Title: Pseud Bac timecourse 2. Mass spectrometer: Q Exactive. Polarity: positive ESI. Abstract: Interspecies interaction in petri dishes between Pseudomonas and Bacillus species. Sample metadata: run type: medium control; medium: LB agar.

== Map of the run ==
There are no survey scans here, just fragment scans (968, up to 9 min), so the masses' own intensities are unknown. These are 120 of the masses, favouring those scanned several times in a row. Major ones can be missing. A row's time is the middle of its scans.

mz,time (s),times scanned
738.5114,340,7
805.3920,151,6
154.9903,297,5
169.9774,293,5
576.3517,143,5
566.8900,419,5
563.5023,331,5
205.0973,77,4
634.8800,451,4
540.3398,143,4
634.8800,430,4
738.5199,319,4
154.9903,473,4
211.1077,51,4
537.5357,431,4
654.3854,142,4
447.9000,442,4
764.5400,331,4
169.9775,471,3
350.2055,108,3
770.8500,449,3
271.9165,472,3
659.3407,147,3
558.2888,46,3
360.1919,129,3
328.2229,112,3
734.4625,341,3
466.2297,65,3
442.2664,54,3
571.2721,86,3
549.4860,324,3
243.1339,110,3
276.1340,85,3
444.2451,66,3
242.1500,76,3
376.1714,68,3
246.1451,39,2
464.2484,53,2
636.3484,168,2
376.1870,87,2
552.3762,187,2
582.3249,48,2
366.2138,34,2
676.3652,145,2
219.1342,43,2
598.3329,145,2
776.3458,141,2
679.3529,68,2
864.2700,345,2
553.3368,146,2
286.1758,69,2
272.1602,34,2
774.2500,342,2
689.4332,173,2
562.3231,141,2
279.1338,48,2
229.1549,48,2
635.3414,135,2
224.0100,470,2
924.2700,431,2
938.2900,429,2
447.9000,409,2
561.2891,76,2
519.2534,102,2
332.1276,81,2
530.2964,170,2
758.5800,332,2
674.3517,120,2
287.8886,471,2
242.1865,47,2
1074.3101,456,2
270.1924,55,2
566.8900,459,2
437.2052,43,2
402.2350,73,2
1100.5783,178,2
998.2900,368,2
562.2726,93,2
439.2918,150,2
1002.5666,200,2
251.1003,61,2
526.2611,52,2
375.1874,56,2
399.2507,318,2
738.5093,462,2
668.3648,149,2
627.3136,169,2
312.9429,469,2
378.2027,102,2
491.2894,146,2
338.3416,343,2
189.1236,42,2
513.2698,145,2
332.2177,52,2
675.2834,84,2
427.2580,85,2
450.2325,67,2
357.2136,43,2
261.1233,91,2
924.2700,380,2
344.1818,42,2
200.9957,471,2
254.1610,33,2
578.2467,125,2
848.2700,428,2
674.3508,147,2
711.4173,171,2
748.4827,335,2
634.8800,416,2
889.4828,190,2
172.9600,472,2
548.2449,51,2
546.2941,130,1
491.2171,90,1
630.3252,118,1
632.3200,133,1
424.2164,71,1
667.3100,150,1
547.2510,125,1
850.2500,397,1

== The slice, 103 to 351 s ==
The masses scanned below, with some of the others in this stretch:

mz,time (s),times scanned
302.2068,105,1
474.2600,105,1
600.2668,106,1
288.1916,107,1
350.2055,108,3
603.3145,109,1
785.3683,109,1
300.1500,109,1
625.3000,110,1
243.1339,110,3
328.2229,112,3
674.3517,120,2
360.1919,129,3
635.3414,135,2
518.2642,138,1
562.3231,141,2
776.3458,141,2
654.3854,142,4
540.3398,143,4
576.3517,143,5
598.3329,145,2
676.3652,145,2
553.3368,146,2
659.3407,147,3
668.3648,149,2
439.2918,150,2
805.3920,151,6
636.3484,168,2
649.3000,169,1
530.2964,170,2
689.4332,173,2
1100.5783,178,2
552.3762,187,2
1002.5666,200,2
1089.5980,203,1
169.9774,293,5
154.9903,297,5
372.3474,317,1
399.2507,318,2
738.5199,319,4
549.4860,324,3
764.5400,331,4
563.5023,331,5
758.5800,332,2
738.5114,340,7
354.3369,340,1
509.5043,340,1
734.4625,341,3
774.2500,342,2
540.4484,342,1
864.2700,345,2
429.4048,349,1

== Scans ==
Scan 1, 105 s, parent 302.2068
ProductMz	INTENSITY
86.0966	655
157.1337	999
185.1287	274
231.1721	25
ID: [M+H]+ of C14H27N3O4; a weak lead is Ala-Ile-Val, CCC(C)C(NC(=O)C(C)N)C(=O)NC(C(=O)O)C(C)C or something close to it.
Peak formulas, by exact mass: 86.0966 C5H12N+ | 157.1337 C8H17N2O+ (loss of C6H11NO3) | 185.1287 C9H17N2O2+ (loss of C5H11NO2)

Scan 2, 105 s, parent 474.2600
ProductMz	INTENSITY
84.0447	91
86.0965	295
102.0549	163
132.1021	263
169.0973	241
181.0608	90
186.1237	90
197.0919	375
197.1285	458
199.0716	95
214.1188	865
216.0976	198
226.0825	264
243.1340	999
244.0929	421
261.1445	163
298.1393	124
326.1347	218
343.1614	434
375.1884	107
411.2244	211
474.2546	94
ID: Tentative formulas, best first: C25H36N3O6+ 0.60. The first would be C25H35N3O6 as [M+H]+. Under C25H36N3O6+: peaks explained: 326.1347 C14H20N3O6+, 298.1393 C13H20N3O5+, 261.1445 C11H21N2O5+, 244.0929 C9H14N3O5+, 243.1340 C11H19N2O4+, 226.0825 C9H12N3O4+, 216.0976 C8H14N3O4+, 214.1188 C9H16N3O3+, 199.0716 C8H11N2O4+, 197.1285 C10H17N2O2+, 197.0919 C9H13N2O3+, 186.1237 C8H16N3O2+, 181.0608 C8H9N2O3+, 169.0973 C8H13N2O2+, 132.1021 C6H14NO2+, 102.0549 C4H8NO2+, 86.0965 C5H12N+, 84.0447 C4H6NO+.

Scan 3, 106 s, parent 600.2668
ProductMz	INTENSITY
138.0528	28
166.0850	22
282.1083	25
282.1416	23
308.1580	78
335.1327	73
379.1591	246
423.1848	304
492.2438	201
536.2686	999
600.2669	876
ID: Ion C24H43N5NaO9S+, likely [M+Na]+ of C24H43N5O9S; structure open. Another ion of the same compound would help confirm this.
Peak formulas, by exact mass: 536.2686 C23H39N5NaO8+ (loss of CH4OS) | 600.2669 C24H43N5NaO9S+ (precursor)

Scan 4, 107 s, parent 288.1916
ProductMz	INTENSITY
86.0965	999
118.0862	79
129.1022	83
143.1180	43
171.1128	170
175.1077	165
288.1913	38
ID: [M+H]+ of C13H25N3O4; a weak lead is Ile-Gly-Val, CCC(C)C(N)C(=O)NCC(=O)NC(C(=O)O)C(C)C or something close to it.
Peak formulas, by exact mass: 86.0965 C5H12N+ | 118.0862 C5H12NO2+ (loss of C8H14N2O2) | 129.1022 C6H13N2O+ (loss of C7H13NO3) | 143.1180 C7H15N2O+ (loss of C6H11NO3) | 171.1128 C8H15N2O2+ (loss of C5H11NO2) | 175.1077 C7H15N2O3+ (loss of C6H11NO) | 288.1913 C13H26N3O4+ (precursor)

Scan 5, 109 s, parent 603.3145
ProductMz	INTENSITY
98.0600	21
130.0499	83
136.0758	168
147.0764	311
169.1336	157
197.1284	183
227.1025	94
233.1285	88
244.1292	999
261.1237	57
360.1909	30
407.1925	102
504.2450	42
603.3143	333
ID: Likely CC(C)C(N)C(=O)N1CCCC1C(=O)NC(Cc1ccc(O)cc1)C(=O)N1CCCC1C(=O)NC(CCC(N)=O)C(=O)O or a close isomer (C29H42N6O8, [M+H]+).
Peak formulas, by exact mass: 130.0499 C5H8NO3+ | 136.0758 C8H10NO+ | 147.0764 C5H11N2O3+ | 169.1336 C9H17N2O+ | 197.1284 C10H17N2O2+ | 227.1025 C10H15N2O4+ | 233.1285 C13H17N2O2+ | 244.1292 C10H18N3O4+ | 261.1237 C14H17N2O3+ | 407.1925 C19H27N4O6+ (loss of C10H16N2O2) | 504.2450 C24H34N5O7+ (loss of C5H9NO) | 603.3143 C29H43N6O8+ (precursor)

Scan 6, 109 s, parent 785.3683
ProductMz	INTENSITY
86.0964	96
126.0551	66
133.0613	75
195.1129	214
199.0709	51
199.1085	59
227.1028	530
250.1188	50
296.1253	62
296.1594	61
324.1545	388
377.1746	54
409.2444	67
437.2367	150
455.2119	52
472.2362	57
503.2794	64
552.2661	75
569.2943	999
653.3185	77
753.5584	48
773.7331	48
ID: Ion C33H53N8O14+, likely [M+H]+ of C33H52N8O14; structure open.
Peak formulas, by exact mass: 86.0964 C5H12N+ | 126.0551 C6H8NO2+ | 133.0613 C4H9N2O3+ | 195.1129 C10H15N2O2+ | 199.0709 C8H11N2O4+ | 199.1085 C9H15N2O3+ | 227.1028 C10H15N2O4+ | 250.1188 C12H16N3O3+ | 472.2362 C15H34N7O10+

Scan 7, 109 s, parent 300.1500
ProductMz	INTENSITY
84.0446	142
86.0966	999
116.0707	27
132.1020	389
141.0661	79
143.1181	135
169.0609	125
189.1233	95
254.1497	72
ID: Fragments with one fitting formula: 143.1181 C7H15N2O+, 141.0661 C6H9N2O2+, 86.0966 C5H12N+, 84.0446 C4H6NO+. Often a marker: 86.0966 (leucine or isoleucine immonium); isomers are possible.

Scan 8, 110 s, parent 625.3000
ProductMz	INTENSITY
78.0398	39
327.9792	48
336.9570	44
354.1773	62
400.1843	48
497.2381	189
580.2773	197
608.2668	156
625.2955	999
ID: [M+Na]+ of C29H42N6O8; a weak lead is CC(C)C(N)C(=O)N1CCCC1C(=O)NC(Cc1ccc(O)cc1)C(=O)N1CCCC1C(=O)NC(CCC(N)=O)C(=O)O or something close to it.
Peak formulas, by exact mass: 580.2773 C28H39N5NaO7+ (loss of CH3NO) | 608.2668 C29H39N5NaO8+ (loss of NH3) | 625.2955 C29H42N6NaO8+ (precursor)
Chance of each structure for C29H42N6O8 [M+Na]+: 19% CC(C)C(N)C(=O)N1CCCC1C(=O)NC(Cc1ccc(O)cc1)C(=O)N1CCCC1C(=O)NC(CCC(N)=O)C(=O)O | 81% other

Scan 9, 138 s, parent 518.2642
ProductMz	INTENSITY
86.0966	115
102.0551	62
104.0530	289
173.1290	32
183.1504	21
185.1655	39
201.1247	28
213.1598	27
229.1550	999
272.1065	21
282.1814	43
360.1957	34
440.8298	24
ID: Ion C22H40N5O7S+, likely [M+H]+ of C22H39N5O7S; structure open.
Peak formulas, by exact mass: 86.0966 C5H12N+ | 102.0551 C4H8NO2+ | 104.0530 C4H10NS+ | 229.1550 C11H21N2O3+ | 282.1814 C14H24N3O3+

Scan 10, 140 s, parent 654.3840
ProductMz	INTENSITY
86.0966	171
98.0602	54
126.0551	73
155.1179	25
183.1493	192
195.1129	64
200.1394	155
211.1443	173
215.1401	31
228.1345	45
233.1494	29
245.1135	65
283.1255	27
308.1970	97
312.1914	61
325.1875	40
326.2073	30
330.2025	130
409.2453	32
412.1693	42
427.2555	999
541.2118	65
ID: Ion C30H52N7O9+, likely [M+H]+ of C30H51N7O9; structure open. Likely class: Polypeptides.
Peak formulas, by exact mass: 86.0966 C5H12N+ | 98.0602 C5H8NO+ | 126.0551 C6H8NO2+ | 183.1493 C10H19N2O+ | 195.1129 C10H15N2O2+ | 200.1394 C9H18N3O2+ | 211.1443 C11H19N2O2+ | 228.1345 C10H18N3O3+ | 308.1970 C16H26N3O3+ | 312.1914 C15H26N3O4+ | 325.1875 C15H25N4O4+ | 427.2555 C20H35N4O6+
Chance of each structure for C30H51N7O9 [M+H]+: 52% CCC(C)C(NC(=O)C(N)CC(N)=O)C(=O)N1CCCC1C(=O)N1CCCC1C(=O)NC(CC(C)C)C(=O)NC(C(=O)O)C(C)O | 6% CC(C)CC(NC(=O)C1CCCN1C(=O)C1CCCN1C(=O)C(CC(C)C)NC(=O)C(N)CC(N)=O)C(=O)NC(C(=O)O)C(C)O | 3% CCC(C)C(NC(=O)C1CCCN1C(=O)C1CCCN1C(=O)C(NC(=O)C(N)CC(N)=O)C(C)CC)C(=O)NC(C(=O)O)C(C)O (in silico) | 39% other

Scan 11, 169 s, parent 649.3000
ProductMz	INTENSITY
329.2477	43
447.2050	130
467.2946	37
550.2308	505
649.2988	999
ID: Ion C28H46N6NaO8S+, likely [M+Na]+ of C28H46N6O8S; structure open. Likely class: Polypeptides. Another ion of the same compound would help confirm this.

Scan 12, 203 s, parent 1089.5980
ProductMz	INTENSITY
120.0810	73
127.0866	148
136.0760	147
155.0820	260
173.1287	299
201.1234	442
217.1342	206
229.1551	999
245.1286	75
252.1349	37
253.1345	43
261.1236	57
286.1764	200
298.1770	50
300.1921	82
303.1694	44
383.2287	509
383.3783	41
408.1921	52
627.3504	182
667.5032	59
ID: Ion C55H81N10O13+, likely [M+H]+ of C55H80N10O13; structure open.
Peak formulas, by exact mass: 120.0810 C8H10N+ | 127.0866 C6H11N2O+ | 136.0760 C8H10NO+ | 155.0820 C7H11N2O2+ | 173.1287 C8H17N2O2+ | 201.1234 C9H17N2O3+ | 217.1342 C13H17N2O+ | 229.1551 C11H21N2O3+ | 245.1286 C14H17N2O2+ | 253.1345 C16H17N2O+ | 261.1236 C14H17N2O3+
Chance of each structure for C55H80N10O13 [M+H]+: 49% CCC(C)C(NC(=O)C1CCCN1C(=O)CNC(=O)C1CCCN1C(=O)C(Cc1ccccc1)NC(=O)C1CCCN1C(=O)C(Cc1ccc(O)cc1)NC(=O)C(NC(=O)C(CC(C)C)NC(=O)C(N)CO)C(C)C)C(=O)O | 51% other

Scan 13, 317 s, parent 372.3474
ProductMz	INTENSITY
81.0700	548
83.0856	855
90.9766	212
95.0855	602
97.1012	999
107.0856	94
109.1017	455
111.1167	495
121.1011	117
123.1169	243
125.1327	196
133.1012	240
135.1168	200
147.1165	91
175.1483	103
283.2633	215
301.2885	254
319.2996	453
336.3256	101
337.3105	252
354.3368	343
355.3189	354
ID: The ion is C22H46NO3+.
Peak formulas, by exact mass: 81.0700 C6H9+ | 83.0856 C6H11+ | 95.0855 C7H11+ | 97.1012 C7H13+ | 107.0856 C8H11+ | 109.1017 C8H13+ | 111.1167 C8H15+ | 121.1011 C9H13+ | 123.1169 C9H15+ | 125.1327 C9H17+ | 133.1012 C10H13+ | 135.1168 C10H15+ | 147.1165 C11H15+ | 175.1483 C13H19+ | 283.2633 C18H35O2+ (loss of C4H11NO) | 301.2885 C22H37+ | 319.2996 C22H39O+ (loss of 2 H2O + NH3) | 336.3256 C22H42NO+ (loss of 2 H2O) | 337.3105 C22H41O2+ (loss of H2O + NH3) | 354.3368 C22H44NO2+ (loss of H2O)

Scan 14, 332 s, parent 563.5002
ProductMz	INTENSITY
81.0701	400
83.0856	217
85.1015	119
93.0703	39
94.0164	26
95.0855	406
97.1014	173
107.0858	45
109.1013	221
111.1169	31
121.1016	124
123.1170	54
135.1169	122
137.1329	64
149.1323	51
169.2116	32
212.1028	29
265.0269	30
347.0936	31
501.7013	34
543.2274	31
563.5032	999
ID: Ion C36H67O4+, likely [M+H-H2O]+ of C36H68O5; structure open. Likely class: Glycerolipids.
Peak formulas, by exact mass: 81.0701 C6H9+ | 83.0856 C6H11+ | 85.1015 C6H13+ | 93.0703 C7H9+ | 95.0855 C7H11+ | 97.1014 C7H13+ | 107.0858 C8H11+ | 109.1013 C8H13+ | 111.1169 C8H15+ | 121.1016 C9H13+ | 123.1170 C9H15+ | 135.1169 C10H15+ | 137.1329 C10H17+ | 149.1323 C11H17+ | 563.5032 C36H67O4+ (precursor)

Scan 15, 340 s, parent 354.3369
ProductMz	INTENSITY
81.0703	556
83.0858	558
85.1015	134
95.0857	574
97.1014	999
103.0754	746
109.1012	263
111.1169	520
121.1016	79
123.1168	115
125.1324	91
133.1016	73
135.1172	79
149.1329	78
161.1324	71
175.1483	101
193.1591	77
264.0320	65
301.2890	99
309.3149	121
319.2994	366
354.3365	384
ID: The ion is C22H44NO2+.
Peak formulas, by exact mass: 81.0703 C6H9+ | 83.0858 C6H11+ | 85.1015 C6H13+ | 95.0857 C7H11+ | 97.1014 C7H13+ | 103.0754 C5H11O2+ | 109.1012 C8H13+ | 111.1169 C8H15+ | 121.1016 C9H13+ | 123.1168 C9H15+ | 125.1324 C9H17+ | 133.1016 C10H13+ | 135.1172 C10H15+ | 149.1329 C11H17+ | 161.1324 C12H17+ | 175.1483 C13H19+ | 193.1591 C13H21O+ | 301.2890 C22H37+ (loss of 2 H2O + NH3) | 309.3149 C21H41O+ (loss of CH3NO) | 319.2994 C22H39O+ (loss of H2O + NH3) | 354.3365 C22H44NO2+ (precursor)

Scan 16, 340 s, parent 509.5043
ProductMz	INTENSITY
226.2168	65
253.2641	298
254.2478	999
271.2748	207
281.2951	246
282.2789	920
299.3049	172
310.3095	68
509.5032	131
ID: Ion C32H65N2O2+, likely [M+H]+ of C32H64N2O2; structure open.
Peak formulas, by exact mass: 226.2168 C14H28NO+ | 253.2641 C16H33N2+ | 254.2478 C16H32NO+ | 271.2748 C16H35N2O+ | 281.2951 C18H37N2+ | 282.2789 C18H36NO+ | 299.3049 C18H39N2O+ | 310.3095 C20H40NO+ (loss of C12H25NO) | 509.5032 C32H65N2O2+ (precursor)
Chance of each structure for C32H64N2O2 [M+H]+: 50% N-[2-(tetradecanoylamino)ethyl]hexadecanamide, CCCCCCCCCCCCCCCC(=O)NCCNC(=O)CCCCCCCCCCCCC | 50% other

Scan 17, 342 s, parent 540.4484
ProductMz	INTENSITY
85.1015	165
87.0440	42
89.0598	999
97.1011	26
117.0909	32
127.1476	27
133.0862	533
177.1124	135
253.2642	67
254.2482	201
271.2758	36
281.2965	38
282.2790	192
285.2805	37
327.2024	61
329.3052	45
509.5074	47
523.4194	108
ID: The ion is C28H62NO8+.
Peak formulas, by exact mass: 85.1015 C6H13+ | 87.0440 C4H7O2+ | 254.2482 C16H32NO+ | 282.2790 C18H36NO+ | 327.2024 C14H31O8+ | 523.4194 C28H59O8+ (loss of NH3)

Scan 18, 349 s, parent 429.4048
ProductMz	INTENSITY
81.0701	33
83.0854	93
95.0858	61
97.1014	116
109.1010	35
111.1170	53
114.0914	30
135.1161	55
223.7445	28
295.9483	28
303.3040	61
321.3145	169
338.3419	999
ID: The ion is C25H53N2O3+.
Peak formulas, by exact mass: 83.0854 C6H11+ | 95.0858 C7H11+ | 97.1014 C7H13+ | 111.1170 C8H15+ | 135.1161 C10H15+ | 303.3040 C22H39+ | 321.3145 C22H41O+ | 338.3419 C22H44NO+ (loss of C3H9NO2)

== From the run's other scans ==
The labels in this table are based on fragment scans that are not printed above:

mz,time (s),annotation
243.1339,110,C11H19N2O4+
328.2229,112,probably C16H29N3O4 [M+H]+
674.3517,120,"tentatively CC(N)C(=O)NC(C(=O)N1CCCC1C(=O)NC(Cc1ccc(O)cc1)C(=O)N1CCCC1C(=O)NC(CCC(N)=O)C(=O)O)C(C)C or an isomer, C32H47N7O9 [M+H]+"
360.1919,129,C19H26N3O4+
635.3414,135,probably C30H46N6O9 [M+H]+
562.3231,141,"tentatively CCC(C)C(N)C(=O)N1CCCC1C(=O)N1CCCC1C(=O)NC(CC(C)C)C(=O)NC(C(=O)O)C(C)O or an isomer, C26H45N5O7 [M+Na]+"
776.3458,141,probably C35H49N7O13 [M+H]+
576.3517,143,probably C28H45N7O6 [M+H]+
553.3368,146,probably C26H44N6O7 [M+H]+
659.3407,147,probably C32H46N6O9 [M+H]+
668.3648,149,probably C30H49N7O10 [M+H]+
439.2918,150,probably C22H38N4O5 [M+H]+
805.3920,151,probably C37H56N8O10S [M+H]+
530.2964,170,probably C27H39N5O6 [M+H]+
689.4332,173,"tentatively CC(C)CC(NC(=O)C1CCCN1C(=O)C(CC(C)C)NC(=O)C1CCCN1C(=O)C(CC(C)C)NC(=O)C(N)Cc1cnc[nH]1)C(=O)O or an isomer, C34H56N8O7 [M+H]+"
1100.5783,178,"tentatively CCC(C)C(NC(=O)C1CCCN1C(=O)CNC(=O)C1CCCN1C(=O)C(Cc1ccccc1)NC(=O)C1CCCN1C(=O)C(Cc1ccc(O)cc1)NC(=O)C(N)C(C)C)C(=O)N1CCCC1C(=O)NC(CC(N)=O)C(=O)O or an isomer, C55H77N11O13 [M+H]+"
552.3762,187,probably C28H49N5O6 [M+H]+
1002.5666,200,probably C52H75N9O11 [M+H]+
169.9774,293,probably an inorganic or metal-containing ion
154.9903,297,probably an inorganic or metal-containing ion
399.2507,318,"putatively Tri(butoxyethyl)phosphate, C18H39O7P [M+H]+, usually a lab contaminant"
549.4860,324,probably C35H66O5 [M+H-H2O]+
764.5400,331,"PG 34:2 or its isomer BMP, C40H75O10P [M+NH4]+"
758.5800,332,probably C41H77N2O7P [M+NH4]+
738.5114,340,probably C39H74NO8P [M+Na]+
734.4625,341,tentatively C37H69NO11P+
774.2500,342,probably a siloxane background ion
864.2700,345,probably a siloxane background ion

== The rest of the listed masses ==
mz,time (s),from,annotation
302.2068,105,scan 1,"tentatively Ala-Ile-Val or an isomer, C14H27N3O4 [M+H]+"
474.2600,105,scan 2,not assigned
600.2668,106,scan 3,probably C24H43N5O9S [M+Na]+
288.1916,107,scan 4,"tentatively Ile-Gly-Val or an isomer, C13H25N3O4 [M+H]+"
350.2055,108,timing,probably [M+Na]+ of the molecule that gives 328.2229 (C16H29N3O4)
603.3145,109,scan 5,"likely CC(C)C(N)C(=O)N1CCCC1C(=O)NC(Cc1ccc(O)cc1)C(=O)N1CCCC1C(=O)NC(CCC(N)=O)C(=O)O or an isomer, C29H42N6O8 [M+H]+"
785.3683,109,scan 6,probably C33H52N8O14 [M+H]+
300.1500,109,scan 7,not assigned
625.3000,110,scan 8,"tentatively CC(C)C(N)C(=O)N1CCCC1C(=O)NC(Cc1ccc(O)cc1)C(=O)N1CCCC1C(=O)NC(CCC(N)=O)C(=O)O or an isomer, C29H42N6O8 [M+Na]+"
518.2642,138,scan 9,probably C22H39N5O7S [M+H]+
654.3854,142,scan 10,probably C30H51N7O9 [M+H]+
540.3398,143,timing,probably [M+H]+ of the molecule that gives 562.3231 (C26H45N5O7)
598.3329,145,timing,probably [M+Na]+ of the molecule that gives 576.3517 (C28H45N7O6)
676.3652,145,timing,probably [M+Na]+ of the molecule that gives 654.3854 (C30H51N7O9)
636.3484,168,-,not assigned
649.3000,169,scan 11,probably C28H46N6O8S [M+Na]+
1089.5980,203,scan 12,probably C55H80N10O13 [M+H]+
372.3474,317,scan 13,C22H46NO3+
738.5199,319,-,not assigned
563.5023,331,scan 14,probably C36H68O5 [M+H-H2O]+
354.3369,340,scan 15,C22H44NO2+
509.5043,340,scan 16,probably C32H64N2O2 [M+H]+
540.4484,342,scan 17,"C28H62NO8+, in a PEG-type series, so probably a contaminant"
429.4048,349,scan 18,C25H53N2O3+

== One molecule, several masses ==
- At 112 s, 2 masses probably come from one molecule, C16H29N3O4: 328.2229 [M+H]+ and 350.2055 [M+Na]+.
- At 141 s, 2 masses probably come from one molecule, tentatively CCC(C)C(N)C(=O)N1CCCC1C(=O)N1CCCC1C(=O)NC(CC(C)C)C(=O)NC(C(=O)O)C(C)O or an isomer (C26H45N5O7): 562.3231 [M+Na]+ and 540.3398 [M+H]+.
- At 142 s, 2 masses probably come from one molecule, C30H51N7O9: 654.3854 [M+H]+ and 676.3652 [M+Na]+.
- At 143 s, 2 masses probably come from one molecule, C28H45N7O6: 576.3517 [M+H]+ and 598.3329 [M+Na]+.